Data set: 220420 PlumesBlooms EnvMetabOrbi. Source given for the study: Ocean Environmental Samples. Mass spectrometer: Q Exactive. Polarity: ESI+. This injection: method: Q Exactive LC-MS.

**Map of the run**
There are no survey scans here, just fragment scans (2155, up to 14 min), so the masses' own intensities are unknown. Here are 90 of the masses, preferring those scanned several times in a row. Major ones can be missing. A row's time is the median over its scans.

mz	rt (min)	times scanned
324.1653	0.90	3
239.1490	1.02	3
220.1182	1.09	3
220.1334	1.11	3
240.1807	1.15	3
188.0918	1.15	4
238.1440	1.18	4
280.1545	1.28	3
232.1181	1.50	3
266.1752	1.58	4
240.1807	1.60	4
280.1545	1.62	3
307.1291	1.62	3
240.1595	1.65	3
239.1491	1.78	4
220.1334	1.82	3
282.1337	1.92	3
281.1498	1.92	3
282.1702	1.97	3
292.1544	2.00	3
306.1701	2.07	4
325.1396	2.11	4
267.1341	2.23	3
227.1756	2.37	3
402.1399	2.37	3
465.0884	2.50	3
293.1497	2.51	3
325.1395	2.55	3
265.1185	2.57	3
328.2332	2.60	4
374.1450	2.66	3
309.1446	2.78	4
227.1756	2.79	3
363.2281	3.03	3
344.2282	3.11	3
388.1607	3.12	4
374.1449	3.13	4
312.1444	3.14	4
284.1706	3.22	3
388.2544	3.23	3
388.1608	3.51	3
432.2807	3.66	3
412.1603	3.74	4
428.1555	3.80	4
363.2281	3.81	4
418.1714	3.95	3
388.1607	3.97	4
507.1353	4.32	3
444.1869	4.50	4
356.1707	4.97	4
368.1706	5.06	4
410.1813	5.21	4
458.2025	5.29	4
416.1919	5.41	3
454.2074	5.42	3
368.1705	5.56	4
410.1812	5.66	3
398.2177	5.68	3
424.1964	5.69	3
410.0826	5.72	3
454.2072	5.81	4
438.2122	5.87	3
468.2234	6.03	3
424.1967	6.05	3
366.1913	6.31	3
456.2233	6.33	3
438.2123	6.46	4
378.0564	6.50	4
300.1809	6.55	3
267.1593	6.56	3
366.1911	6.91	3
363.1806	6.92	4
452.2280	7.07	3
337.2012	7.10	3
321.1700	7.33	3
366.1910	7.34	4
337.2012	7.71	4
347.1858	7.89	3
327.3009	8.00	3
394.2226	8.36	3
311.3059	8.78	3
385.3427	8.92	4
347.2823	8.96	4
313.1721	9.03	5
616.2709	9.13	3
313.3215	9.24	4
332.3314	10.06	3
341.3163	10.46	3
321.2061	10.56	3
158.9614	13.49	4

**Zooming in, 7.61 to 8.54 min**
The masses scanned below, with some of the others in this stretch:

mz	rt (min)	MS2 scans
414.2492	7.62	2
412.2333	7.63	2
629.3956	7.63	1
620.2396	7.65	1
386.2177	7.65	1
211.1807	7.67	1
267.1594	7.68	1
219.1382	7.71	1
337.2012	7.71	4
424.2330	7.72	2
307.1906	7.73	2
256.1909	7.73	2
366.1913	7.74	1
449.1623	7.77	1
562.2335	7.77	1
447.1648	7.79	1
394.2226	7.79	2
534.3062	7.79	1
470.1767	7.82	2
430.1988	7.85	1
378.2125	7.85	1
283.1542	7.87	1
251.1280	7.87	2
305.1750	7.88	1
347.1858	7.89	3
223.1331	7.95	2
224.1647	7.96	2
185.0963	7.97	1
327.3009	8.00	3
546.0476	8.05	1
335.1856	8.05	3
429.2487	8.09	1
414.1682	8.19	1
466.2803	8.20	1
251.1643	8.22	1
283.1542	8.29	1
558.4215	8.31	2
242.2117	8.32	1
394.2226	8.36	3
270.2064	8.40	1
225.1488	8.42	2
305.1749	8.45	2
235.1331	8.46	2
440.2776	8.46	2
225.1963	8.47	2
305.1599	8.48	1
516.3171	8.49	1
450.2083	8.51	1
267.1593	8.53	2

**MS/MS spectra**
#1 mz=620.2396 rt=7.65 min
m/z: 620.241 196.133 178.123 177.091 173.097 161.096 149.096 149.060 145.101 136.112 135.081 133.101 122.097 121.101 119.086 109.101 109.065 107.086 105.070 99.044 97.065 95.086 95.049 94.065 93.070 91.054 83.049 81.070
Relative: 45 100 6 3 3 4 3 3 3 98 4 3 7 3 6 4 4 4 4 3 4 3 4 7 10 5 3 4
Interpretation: Tentative formulas, best first: C23H42NO18+ 0.86; C36H34N3O7+ 0.12. Assuming C23H42NO18+: assigned product ions: 196.133 C11H18NO2+, 136.112 C9H14N+, 93.070 C7H9+.

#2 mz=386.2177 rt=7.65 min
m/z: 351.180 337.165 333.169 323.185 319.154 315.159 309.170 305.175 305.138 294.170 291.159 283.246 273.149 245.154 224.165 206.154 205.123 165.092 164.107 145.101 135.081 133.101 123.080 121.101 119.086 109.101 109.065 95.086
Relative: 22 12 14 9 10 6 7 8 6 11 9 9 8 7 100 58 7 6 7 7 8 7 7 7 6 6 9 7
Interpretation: Precursor loses H2O + NH3 to 351.180, C6H10O5 to 224.165, C6H12O6 to 206.154. Likely formula C19H31NO7 ([M+H]+, ion C19H32NO7+). (p = 0.88)

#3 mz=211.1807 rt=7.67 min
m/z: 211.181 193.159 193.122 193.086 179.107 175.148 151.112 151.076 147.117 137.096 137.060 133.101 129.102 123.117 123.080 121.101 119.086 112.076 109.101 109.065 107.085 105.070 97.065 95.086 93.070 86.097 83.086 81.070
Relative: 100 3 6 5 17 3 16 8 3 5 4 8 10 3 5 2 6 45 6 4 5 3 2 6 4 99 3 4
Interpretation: Tentatively N-cyclohexylpiperidine-1-carboxamide, O=C(NC1CCCCC1)N1CCCCC1 (C12H22N2O, [M+H]+). (p = 0.65).
Possible structures for C12H22N2O [M+H]+ (probability):
  N-cyclohexylpiperidine-1-carboxamide, O=C(NC1CCCCC1)N1CCCCC1, p=65%
  other, p=35%

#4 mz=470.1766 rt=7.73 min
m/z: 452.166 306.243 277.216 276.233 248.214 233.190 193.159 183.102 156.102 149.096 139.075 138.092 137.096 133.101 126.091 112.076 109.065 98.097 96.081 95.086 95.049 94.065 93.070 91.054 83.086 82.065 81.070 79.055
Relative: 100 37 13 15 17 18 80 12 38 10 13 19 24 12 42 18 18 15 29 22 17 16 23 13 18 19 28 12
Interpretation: Precursor loses H2O to 452.166. By mass alone: 156.102 C8H14NO2+, 137.096 C9H13O+, 126.091 C7H12NO+, 96.081 C6H10N+, 81.070 C6H9+. Tentative formulas, best first: C16H34NNaO11P+ 0.57; C20H28N3O10+ 0.21; C22H33NO6PS+ 0.13. The first would be C16H34NO11P as [M+Na]+.

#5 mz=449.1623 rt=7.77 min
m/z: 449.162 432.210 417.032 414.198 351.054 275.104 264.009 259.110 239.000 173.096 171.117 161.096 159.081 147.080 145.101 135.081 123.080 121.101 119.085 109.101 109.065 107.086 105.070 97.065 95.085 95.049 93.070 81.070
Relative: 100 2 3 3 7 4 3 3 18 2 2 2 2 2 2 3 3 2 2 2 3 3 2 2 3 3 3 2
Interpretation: By mass alone: 135.081 C9H11O+, 123.080 C8H11O+, 107.086 C8H11+, 95.085 C7H11+, 95.049 C6H7O+.

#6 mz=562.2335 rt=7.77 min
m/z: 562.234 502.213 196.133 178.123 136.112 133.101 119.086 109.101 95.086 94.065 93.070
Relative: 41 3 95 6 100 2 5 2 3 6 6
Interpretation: By mass alone: 136.112 C9H14N+, 94.065 C6H8N+, 93.070 C7H9+. Tentative formulas, best first: C21H40NO16+ 0.36.

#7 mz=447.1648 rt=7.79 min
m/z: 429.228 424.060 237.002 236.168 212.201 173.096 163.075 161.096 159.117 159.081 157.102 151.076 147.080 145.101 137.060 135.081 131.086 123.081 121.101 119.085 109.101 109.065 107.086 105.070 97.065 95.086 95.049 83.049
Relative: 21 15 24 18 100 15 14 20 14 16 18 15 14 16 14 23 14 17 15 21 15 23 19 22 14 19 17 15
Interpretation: Tentative composition C23H27O9+. May be an in-source fragment. (p = 0.56)

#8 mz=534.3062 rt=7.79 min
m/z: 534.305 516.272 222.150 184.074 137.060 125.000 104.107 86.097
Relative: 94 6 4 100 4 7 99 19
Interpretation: By mass alone: 104.107 C5H14NO+, 86.097 C5H12N+. Possible markers: 104.107 (choline). Tentative formulas, best first: C29H44NO8+ 0.78.

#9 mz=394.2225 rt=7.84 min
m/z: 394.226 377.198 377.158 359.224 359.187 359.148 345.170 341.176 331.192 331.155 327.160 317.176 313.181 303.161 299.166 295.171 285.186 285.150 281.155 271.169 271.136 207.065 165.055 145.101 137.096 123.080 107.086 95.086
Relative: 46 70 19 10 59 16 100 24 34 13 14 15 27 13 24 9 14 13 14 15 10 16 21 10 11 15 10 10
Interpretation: Likely formula C21H28O6 ([M+NH4]+, ion C21H32NO6+).

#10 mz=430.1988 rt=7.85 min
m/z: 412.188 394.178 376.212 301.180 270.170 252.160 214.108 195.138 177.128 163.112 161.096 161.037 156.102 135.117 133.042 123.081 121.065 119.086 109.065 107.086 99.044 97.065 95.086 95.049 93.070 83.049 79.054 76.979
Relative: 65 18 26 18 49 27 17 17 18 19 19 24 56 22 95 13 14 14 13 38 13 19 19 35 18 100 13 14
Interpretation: Precursor loses H2O to 412.188, 2 H2O to 394.178. By mass alone: 156.102 C8H14NO2+, 135.117 C10H15+, 107.086 C8H11+, 95.049 C6H7O+, 83.049 C5H7O+. Tentative formulas, best first: C20H33NO7P+ 0.81.

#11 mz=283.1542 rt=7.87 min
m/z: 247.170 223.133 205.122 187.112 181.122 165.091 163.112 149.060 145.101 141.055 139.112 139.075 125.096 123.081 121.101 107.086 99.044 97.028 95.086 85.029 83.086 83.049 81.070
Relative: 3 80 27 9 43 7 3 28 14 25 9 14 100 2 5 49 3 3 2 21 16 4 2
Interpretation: Precursor loses C2H4O2 to 223.133. Likely formula C15H22O5 ([M+H]+, ion C15H23O5+). (p = 0.89)

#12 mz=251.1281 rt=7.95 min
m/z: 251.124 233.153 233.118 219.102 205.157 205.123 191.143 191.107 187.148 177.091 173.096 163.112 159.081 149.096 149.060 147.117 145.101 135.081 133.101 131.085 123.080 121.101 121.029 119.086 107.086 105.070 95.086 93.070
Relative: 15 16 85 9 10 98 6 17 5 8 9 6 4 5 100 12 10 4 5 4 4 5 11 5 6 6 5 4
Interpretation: Assigned ions: 205.123 C13H17O2+, 149.060 C9H9O2+. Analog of Terrecyclic Acid (C=C1C(=O)CC2C3CCC(C(=O)O)C12CC3(C)C); mass difference +1.9793, +O -CH2. That gives C14H18O4 ([M+H]+). The formula is firmer than the structure.

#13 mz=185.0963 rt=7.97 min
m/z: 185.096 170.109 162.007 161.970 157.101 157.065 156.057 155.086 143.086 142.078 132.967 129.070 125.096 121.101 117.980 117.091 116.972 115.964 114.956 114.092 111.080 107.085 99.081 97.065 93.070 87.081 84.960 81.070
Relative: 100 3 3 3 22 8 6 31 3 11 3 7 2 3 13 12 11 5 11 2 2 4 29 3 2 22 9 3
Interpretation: Precursor loses CO to 157.101, C2H4 to 157.065, CH2O to 155.086, C2H2O to 143.086. Likely formula C13H12O ([M+H]+, ion C13H13O+).

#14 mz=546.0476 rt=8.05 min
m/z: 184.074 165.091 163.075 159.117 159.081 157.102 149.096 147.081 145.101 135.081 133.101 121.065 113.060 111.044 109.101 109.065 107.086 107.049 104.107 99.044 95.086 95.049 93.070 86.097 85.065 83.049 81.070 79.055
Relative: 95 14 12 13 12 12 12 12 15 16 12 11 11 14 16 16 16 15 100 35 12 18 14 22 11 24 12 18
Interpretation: By mass alone: 104.107 C5H14NO+, 99.044 C5H7O2+, 95.049 C6H7O+, 86.097 C5H12N+, 83.049 C5H7O+. Possible markers: 104.107 (choline). Tentative formulas, best first: C18H16N3O17+ 0.09.

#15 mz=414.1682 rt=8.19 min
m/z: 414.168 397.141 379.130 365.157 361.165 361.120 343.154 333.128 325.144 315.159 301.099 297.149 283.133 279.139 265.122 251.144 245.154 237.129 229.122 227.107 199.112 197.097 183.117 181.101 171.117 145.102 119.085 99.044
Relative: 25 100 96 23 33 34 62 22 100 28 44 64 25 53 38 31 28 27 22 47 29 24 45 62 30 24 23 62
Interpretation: Precursor loses NH3 to 397.141, H2O + NH3 to 379.130. Tentative composition C20H29ClNO6+. (p = 0.66)

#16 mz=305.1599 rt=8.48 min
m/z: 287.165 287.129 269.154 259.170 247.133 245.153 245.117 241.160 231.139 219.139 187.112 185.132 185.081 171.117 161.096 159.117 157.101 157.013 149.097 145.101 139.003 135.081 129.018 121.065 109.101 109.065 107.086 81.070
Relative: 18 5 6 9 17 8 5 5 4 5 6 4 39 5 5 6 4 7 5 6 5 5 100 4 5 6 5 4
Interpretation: Likely formula C14H24O7 ([M+H]+, ion C14H25O7+). (p = 0.95)

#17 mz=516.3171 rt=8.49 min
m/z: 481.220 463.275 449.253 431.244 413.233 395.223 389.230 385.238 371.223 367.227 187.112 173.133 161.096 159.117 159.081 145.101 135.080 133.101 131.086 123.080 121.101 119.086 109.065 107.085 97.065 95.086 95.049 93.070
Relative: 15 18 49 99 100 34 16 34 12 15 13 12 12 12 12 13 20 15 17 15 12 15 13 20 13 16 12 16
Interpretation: Assigned ions: 449.253 C25H37O7+, 431.244 C25H35O6+, 413.233 C25H33O5+, 385.238 C24H33O4+. Likely formula C26H42O9 ([M+NH4]+, ion C26H46NO9+). (p = 0.97)

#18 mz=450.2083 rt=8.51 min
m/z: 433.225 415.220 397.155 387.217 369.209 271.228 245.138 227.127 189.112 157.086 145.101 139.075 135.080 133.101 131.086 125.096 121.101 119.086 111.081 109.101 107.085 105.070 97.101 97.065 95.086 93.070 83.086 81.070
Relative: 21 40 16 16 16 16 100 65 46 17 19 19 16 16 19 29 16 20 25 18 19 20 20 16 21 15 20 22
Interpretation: Tentative formulas, best first: C18H32N3O10+ 0.62. The first would be C18H31N3O10 as [M+H]+. Assuming C18H32N3O10+: fragment formulas: 245.138 C12H21O5+, 227.127 C12H19O4+, 189.112 C9H17O4+, 125.096 C8H13O+.

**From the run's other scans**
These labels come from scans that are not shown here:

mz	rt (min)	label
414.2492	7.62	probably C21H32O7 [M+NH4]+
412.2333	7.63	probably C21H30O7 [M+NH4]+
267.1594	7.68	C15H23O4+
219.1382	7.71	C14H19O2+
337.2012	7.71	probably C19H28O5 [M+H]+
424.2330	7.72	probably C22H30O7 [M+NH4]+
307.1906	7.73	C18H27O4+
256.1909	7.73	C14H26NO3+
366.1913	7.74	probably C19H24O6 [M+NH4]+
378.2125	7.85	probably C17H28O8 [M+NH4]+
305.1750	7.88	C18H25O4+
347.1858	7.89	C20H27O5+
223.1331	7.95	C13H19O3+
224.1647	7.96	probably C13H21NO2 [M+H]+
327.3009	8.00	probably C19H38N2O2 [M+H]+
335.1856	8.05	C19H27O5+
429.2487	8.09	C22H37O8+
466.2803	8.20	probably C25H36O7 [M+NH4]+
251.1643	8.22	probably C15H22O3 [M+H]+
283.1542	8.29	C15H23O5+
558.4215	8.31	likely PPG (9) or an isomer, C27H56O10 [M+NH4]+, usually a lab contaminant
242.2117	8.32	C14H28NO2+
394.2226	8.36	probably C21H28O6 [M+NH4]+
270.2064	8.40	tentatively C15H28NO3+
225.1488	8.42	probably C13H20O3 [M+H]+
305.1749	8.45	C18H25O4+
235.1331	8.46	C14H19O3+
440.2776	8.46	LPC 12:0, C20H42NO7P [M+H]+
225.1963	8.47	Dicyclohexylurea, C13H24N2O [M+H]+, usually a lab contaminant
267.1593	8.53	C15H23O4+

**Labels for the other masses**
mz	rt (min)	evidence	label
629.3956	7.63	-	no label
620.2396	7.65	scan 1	no label
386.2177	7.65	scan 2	probably C19H31NO7 [M+H]+
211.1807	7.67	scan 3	tentatively N-cyclohexylpiperidine-1-carboxamide, C12H22N2O [M+H]+, usually a lab contaminant
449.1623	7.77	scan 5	no label
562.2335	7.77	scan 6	no label
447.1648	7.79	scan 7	tentatively C23H27O9+
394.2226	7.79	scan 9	probably C21H28O6 [M+NH4]+
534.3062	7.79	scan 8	no label
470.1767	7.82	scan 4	no label
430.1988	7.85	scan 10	no label
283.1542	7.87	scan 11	probably C15H22O5 [M+H]+
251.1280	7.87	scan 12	probably C14H18O4 [M+H]+
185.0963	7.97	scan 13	probably C13H12O [M+H]+
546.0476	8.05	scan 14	no label
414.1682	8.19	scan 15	tentatively C20H29ClNO6+
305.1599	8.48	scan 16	probably C14H24O7 [M+H]+
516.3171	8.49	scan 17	probably C26H42O9 [M+NH4]+
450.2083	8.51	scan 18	no label